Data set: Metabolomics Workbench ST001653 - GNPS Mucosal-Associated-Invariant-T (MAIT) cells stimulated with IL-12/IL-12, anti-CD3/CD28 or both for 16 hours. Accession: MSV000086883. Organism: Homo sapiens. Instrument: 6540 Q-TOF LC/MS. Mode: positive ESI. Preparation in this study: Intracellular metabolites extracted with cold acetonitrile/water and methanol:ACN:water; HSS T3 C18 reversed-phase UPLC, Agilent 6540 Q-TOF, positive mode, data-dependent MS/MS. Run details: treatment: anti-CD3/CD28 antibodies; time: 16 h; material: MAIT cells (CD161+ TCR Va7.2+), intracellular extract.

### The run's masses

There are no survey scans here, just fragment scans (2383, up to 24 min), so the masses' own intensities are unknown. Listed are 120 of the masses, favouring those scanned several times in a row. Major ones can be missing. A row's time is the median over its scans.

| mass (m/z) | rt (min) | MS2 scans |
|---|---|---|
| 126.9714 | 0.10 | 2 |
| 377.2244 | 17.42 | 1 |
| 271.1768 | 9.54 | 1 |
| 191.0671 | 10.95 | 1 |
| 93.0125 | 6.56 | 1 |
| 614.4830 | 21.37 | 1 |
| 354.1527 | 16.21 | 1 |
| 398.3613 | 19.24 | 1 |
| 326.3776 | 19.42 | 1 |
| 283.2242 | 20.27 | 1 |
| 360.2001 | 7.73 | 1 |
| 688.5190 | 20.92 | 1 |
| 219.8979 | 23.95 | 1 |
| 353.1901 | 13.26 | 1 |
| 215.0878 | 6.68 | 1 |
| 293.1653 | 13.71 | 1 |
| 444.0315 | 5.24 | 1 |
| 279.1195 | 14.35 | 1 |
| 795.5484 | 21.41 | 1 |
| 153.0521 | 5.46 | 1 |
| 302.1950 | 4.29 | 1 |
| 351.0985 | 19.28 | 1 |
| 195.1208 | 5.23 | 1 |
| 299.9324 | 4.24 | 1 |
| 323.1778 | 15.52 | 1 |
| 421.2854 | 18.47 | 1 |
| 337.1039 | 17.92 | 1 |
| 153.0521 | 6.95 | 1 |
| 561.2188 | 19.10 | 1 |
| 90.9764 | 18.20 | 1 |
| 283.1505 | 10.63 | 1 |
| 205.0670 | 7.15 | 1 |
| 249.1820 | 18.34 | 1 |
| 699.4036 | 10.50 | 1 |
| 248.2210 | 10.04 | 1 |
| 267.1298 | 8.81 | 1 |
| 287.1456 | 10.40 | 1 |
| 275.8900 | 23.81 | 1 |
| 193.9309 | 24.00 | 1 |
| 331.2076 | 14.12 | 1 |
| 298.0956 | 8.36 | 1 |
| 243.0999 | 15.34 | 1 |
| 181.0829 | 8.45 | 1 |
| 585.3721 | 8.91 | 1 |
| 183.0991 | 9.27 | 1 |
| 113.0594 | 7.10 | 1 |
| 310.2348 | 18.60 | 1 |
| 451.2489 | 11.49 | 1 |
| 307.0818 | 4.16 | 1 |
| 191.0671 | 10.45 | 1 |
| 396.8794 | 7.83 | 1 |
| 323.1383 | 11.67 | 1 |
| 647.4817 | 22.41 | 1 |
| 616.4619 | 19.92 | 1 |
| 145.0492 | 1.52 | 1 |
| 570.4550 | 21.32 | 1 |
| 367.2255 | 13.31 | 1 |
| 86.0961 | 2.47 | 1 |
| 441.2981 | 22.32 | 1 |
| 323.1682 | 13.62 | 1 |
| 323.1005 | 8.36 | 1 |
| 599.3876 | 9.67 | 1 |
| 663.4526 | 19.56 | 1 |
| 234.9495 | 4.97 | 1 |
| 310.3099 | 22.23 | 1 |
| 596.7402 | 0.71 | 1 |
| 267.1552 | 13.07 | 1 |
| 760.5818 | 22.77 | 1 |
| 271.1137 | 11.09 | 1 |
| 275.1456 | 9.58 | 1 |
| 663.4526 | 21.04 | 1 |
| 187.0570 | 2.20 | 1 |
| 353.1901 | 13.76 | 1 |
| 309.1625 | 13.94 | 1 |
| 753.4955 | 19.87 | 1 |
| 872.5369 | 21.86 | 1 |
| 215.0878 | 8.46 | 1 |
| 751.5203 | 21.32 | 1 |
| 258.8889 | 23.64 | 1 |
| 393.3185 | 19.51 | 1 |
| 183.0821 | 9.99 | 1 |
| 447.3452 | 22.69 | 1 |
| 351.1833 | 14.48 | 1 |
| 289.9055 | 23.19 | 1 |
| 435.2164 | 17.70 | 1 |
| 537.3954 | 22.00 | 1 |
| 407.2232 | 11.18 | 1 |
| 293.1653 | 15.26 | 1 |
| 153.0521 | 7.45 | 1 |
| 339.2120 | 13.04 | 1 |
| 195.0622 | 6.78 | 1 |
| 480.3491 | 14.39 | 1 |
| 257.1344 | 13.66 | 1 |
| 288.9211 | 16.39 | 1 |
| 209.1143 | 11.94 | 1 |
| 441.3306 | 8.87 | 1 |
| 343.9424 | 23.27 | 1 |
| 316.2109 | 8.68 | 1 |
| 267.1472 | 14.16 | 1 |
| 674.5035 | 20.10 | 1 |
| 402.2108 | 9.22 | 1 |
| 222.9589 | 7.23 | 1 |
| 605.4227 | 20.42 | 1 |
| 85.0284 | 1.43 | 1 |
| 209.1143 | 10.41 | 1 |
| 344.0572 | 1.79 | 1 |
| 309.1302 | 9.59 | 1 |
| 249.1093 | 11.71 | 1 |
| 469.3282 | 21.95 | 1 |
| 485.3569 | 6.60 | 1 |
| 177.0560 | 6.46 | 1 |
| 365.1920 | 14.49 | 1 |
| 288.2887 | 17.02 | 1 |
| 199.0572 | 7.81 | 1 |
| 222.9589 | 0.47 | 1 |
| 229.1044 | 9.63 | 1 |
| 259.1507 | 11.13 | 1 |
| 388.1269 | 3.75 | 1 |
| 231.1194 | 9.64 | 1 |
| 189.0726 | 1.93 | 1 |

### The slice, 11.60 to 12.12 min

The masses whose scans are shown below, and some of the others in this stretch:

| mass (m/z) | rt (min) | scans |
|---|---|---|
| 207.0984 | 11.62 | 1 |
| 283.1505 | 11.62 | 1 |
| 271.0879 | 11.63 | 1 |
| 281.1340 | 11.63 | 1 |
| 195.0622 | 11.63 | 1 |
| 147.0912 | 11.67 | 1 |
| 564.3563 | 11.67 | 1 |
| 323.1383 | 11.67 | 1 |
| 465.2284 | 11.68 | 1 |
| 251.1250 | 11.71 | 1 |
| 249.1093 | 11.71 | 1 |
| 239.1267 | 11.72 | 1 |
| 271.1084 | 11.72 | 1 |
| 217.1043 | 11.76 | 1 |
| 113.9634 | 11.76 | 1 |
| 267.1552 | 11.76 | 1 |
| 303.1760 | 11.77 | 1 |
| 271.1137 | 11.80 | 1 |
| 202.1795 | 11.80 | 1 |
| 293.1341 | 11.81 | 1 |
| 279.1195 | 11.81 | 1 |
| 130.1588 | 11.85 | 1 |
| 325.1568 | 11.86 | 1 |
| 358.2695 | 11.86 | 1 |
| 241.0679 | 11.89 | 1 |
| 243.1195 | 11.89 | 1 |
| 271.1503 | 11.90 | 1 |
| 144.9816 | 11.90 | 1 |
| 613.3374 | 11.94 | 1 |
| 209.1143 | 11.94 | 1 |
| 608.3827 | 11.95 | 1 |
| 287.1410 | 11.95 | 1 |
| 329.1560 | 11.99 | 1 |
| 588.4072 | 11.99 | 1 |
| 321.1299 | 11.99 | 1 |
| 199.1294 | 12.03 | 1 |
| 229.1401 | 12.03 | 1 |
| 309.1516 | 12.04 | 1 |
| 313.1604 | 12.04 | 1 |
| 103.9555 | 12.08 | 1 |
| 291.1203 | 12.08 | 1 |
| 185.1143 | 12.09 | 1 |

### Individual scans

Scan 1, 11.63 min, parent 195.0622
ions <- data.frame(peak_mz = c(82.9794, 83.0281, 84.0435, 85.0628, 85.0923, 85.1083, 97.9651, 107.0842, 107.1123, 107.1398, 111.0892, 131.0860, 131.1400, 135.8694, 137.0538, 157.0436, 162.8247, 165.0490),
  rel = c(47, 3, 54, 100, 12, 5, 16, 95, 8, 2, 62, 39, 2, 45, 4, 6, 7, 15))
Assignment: Not annotated.

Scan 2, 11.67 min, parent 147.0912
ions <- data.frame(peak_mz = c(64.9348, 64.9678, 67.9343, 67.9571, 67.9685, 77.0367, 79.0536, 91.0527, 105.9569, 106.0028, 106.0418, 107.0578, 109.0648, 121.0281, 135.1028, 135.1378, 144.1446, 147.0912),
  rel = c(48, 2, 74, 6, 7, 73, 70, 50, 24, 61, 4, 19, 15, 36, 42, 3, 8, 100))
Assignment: Ion formula probably C9H11N2+. A better scan would help confirm this. Much of the strong signal is not assigned to this ion.

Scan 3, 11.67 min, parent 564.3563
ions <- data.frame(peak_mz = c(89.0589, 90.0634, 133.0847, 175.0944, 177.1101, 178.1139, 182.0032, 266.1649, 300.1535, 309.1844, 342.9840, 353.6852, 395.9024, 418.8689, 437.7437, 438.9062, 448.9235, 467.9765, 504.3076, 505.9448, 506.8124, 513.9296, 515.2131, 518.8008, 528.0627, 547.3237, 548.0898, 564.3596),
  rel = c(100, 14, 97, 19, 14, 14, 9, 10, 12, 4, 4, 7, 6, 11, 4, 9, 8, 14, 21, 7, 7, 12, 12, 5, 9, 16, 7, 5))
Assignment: Likely dodecaethylene glycol, OCCOCCOCCOCCOCCOCCOCCOCCOCCOCCOCCOCCO (C24H50O13, [M+NH4]+). (p = 0.79).
Peaks: m/z 89.0589 C4H9O2+ from *CCOCCO; m/z 133.0847 C6H13O3+ from *CCOCCOCCO; m/z 266.1649 C19H22O+•; m/z 564.3596 C24H54NO13+ (precursor)
Candidates for C24H50O13 [M+NH4]+, with the chance of each: 79% dodecaethylene glycol, OCCOCCOCCOCCOCCOCCOCCOCCOCCOCCOCCOCCO; 21% other

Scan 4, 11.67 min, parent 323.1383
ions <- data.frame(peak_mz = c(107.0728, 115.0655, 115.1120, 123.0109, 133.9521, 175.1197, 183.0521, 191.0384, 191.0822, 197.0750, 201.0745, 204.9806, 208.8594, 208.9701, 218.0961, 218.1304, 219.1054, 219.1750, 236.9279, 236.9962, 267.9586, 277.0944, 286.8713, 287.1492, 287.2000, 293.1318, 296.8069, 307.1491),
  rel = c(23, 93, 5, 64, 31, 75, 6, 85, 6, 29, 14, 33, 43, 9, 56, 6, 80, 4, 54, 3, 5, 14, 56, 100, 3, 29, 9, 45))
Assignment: Precursor loses C2H6O to 277.0944.

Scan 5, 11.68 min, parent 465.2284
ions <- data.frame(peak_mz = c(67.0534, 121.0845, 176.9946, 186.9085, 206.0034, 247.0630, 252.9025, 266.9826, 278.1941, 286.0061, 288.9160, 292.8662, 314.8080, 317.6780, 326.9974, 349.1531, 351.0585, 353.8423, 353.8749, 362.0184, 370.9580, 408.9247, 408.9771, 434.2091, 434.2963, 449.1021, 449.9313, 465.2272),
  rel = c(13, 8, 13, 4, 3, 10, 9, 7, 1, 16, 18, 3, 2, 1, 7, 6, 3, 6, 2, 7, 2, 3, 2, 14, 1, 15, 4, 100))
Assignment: No confident match or formula.

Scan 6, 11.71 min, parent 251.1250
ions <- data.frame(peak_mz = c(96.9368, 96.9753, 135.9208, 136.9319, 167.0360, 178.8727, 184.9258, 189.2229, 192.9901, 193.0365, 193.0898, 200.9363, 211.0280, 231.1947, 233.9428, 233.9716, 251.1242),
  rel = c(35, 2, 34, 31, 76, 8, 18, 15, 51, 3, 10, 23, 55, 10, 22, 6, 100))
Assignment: Ion formula probably C12H20NaO4+. A better scan would help confirm this. Much of the strong signal is not assigned to this ion.

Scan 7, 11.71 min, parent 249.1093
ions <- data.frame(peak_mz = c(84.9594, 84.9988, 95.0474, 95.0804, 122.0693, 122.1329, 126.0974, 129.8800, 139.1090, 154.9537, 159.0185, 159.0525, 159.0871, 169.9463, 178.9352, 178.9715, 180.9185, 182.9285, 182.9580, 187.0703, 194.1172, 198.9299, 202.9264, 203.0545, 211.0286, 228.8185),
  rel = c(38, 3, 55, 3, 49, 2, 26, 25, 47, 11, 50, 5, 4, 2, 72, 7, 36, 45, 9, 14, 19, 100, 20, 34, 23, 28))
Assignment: Ion formula probably C12H18NaO4+. A better scan would help confirm this. Much of the strong signal is not assigned to this ion.

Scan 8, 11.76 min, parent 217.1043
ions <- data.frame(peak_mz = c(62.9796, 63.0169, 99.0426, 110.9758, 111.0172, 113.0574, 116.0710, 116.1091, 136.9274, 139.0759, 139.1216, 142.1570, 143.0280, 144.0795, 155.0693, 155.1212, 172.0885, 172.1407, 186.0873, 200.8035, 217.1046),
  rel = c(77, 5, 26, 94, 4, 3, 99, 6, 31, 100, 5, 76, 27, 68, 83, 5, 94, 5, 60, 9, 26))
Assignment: Unknown.

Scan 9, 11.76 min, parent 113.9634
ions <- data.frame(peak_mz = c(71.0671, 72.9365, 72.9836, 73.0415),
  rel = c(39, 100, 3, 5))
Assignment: Reads as inorganic or metal-containing ion. A better scan would help confirm this. (p = 0.78)

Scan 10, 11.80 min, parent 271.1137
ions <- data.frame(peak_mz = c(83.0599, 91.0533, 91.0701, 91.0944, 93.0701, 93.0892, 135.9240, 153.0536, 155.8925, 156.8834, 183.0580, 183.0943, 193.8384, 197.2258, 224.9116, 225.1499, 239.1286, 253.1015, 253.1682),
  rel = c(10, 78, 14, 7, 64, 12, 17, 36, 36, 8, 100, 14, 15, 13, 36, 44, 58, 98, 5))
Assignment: Precursor loses H2O to 253.1015.

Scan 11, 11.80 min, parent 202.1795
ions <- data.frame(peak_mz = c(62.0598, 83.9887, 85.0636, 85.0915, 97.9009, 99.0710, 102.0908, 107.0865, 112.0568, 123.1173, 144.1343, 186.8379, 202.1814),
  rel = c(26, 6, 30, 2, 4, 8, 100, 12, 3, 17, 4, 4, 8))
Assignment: Composition C11H24NO2+; not identified further. A better scan would help confirm this. (p = 0.97).
Peaks: m/z 62.0598 C2H8NO+; m/z 85.0636 C5H9O+; m/z 102.0908 C5H12NO+; m/z 123.1173 C9H15+; m/z 202.1814 C11H24NO2+ (precursor)
Candidates for C11H23NO2 [M+H]+, with the chance of each: 16% 4-Hydroxy-1-(2-hydroxyethyl)-2,2,6,6-tetramethylpiperidine, CC1(C)CC(O)CC(C)(C)N1CCO; 3% N-(2-hydroxyethyl)nonanamide, CCCCCCCCC(=O)NCCO; 81% other

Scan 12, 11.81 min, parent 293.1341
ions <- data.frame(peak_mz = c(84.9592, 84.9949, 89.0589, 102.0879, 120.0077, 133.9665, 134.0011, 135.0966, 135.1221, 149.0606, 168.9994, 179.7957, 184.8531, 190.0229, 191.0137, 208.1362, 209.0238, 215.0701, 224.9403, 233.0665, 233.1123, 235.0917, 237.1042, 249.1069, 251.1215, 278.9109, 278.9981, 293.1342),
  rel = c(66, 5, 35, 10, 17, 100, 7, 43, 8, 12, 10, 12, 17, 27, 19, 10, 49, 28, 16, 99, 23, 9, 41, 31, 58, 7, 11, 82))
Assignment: Precursor loses C2H4O2 to 233.1123.

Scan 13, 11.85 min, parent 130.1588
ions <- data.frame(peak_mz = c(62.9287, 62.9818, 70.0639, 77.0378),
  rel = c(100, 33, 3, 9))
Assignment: Composition C8H20N+; not identified further. Much of the strong signal is not assigned to this ion.

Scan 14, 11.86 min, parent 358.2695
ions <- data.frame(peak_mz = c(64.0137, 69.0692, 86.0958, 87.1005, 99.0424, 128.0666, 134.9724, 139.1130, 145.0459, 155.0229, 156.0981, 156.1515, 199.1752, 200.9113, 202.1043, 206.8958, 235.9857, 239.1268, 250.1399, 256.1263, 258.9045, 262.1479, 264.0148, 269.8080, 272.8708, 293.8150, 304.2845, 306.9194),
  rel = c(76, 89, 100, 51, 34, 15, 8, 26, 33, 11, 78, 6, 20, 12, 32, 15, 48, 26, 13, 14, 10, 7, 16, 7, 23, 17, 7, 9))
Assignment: Ion formula probably C18H36N3O4+. Much of the strong signal is not assigned to this ion.

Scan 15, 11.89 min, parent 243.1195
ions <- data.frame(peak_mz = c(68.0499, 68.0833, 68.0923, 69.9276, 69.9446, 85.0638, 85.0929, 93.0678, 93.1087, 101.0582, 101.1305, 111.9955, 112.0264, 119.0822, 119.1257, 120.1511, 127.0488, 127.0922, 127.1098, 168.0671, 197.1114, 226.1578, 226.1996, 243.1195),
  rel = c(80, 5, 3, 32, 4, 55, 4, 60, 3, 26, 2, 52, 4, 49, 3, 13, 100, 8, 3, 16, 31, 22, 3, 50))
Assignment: Unknown.

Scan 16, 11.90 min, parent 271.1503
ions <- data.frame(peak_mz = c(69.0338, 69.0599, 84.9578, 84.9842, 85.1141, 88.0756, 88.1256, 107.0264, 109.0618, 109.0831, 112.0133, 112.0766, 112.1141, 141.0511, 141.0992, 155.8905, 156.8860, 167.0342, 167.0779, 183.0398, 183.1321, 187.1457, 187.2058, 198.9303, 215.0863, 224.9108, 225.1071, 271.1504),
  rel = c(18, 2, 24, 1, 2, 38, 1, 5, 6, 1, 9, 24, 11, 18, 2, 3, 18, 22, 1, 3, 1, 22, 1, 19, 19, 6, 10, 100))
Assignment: Precursor loses C2H6O to 225.1071, C4H8 to 215.0863.

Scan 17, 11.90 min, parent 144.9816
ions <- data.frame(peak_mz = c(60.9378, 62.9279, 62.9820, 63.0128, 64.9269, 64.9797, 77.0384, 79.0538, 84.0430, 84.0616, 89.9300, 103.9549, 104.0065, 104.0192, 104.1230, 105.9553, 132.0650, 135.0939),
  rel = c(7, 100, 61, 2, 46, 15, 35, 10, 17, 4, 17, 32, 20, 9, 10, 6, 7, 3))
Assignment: Reads as inorganic or metal-containing ion. (p = 0.80)

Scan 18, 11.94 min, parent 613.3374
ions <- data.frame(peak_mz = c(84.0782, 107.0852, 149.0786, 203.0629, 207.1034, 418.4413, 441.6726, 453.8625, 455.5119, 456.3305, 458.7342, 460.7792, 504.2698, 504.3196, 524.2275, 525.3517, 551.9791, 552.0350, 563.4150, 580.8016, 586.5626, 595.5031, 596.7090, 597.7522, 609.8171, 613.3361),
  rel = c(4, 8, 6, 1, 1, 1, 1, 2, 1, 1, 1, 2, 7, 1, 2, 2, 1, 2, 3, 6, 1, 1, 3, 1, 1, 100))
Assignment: Ion formula probably C26H54NaO14+. Another ion of the same compound would help confirm this.

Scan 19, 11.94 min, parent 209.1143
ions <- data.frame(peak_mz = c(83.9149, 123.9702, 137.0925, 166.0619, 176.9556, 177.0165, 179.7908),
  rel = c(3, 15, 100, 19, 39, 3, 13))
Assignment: Ion C10H18NaO3+, likely [M+Na]+ of C10H18O3; structure open. (p = 0.74).
Peaks: m/z 137.0925 C7H14NaO+

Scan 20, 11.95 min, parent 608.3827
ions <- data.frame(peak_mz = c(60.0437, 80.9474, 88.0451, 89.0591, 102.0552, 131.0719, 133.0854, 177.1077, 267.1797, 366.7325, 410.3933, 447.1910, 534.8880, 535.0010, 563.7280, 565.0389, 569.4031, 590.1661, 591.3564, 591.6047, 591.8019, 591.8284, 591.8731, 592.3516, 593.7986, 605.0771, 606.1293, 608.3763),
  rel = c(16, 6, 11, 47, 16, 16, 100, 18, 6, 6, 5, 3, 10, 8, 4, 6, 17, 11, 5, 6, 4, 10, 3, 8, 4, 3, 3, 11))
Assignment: Likely HO-PEG13-OH, OCCOCCOCCOCCOCCOCCOCCOCCOCCOCCOCCOCCOCCO (C26H54O14, [M+NH4]+). (p = 0.83). Class: Organooxygen compounds.
Peaks: m/z 89.0591 C4H9O2+ from *CCOCCO; m/z 133.0854 C6H13O3+ from *CCOCCOCCO; m/z 267.1797 C12H27O6+ from *CCOCCOCCOCCOCCOCCO; m/z 591.3564 C26H55O14+; m/z 592.3516 C25H54NO14+; m/z 608.3763 C26H58NO14+ (precursor)
Candidates for C26H54O14 [M+NH4]+, with the chance of each: 83% HO-PEG13-OH, OCCOCCOCCOCCOCCOCCOCCOCCOCCOCCOCCOCCOCCO; 17% other

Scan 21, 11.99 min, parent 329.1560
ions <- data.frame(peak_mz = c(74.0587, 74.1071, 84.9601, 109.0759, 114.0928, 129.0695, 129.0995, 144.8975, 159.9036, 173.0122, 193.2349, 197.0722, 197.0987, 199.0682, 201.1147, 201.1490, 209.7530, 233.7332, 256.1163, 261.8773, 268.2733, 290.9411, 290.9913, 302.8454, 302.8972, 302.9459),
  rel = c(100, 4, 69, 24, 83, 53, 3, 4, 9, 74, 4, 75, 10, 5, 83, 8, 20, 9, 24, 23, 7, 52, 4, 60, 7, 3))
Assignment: Unassigned.

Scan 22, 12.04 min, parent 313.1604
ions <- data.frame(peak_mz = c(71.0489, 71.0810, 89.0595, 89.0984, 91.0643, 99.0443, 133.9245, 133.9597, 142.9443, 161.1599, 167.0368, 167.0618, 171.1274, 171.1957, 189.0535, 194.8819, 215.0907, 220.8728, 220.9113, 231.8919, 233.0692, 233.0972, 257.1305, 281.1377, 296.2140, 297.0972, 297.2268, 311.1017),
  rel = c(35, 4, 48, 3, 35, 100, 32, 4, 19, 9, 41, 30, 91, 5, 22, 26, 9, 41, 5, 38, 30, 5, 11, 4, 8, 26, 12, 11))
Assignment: No confident match or formula.

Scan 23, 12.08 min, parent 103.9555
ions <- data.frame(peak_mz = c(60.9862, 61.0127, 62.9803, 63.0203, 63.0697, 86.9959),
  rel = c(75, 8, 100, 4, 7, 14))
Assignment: Reads as inorganic or metal-containing ion. A better scan would help confirm this. (p = 0.72)

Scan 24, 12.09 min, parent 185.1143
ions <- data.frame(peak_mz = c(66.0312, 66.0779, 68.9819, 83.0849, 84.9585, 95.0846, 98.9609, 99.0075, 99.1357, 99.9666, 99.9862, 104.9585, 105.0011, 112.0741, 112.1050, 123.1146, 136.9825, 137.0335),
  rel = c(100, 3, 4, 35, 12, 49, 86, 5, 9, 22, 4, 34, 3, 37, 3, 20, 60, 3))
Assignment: Unknown.

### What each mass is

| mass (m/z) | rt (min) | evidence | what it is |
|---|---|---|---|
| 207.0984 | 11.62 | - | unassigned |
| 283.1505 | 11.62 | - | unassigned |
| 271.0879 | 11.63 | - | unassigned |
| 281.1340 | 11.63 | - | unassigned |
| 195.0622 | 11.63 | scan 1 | unassigned |
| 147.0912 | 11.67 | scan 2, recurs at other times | tentatively C9H11N2+ (the spectrum may be mixed) (perhaps background, or a peak's tail) |
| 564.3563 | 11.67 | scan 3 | likely dodecaethylene glycol, C24H50O13 [M+NH4]+, usually a lab contaminant |
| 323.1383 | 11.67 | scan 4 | unassigned |
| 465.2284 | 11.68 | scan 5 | unassigned |
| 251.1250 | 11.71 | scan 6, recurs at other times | tentatively C12H20NaO4+ (the spectrum may be mixed) (perhaps background, or a peak's tail) |
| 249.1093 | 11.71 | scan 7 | tentatively C12H18NaO4+ (the spectrum may be mixed) |
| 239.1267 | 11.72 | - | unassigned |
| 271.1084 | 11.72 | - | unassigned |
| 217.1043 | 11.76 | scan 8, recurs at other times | unassigned (perhaps background, or a peak's tail) |
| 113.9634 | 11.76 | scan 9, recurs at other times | probably an inorganic or metal-containing ion (perhaps background, or a peak's tail) |
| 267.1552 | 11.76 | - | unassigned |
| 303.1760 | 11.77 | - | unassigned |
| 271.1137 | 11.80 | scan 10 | unassigned |
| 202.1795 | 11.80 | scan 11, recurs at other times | probably C11H24NO2+ (perhaps background, or a peak's tail) |
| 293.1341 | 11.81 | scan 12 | unassigned |
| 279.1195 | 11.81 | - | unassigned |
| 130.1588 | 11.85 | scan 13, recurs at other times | probably C8H20N+ (the spectrum may be mixed) (perhaps background, or a peak's tail) |
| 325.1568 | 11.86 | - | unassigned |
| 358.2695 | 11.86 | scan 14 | tentatively C18H36N3O4+ (the spectrum may be mixed) |
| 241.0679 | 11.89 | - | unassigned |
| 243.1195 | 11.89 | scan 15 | unassigned |
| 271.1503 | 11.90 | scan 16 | unassigned |
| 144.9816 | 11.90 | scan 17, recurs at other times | probably an inorganic or metal-containing ion (perhaps background, or a peak's tail) |
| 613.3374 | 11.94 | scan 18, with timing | probably [M+Na]+ of the molecule that gives 608.3827 (likely HO-PEG13-OH), usually a lab contaminant |
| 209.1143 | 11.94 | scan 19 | probably C10H18O3 [M+Na]+ |
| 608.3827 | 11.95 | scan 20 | likely HO-PEG13-OH, C26H54O14 [M+NH4]+, usually a lab contaminant |
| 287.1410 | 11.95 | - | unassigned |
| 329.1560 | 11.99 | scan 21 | unassigned |
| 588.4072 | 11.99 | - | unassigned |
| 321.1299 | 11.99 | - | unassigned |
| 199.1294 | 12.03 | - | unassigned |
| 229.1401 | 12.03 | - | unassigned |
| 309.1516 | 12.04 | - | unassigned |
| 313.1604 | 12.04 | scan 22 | unassigned |
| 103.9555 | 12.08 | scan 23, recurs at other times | probably an inorganic or metal-containing ion (perhaps background, or a peak's tail) |
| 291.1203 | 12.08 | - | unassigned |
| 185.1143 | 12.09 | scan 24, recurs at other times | unassigned (perhaps background, or a peak's tail) |

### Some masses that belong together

- At 11.95 min, 2 masses probably come from one molecule, likely HO-PEG13-OH (C26H54O14), usually a lab contaminant: 608.3827 [M+NH4]+ and 613.3374 [M+Na]+.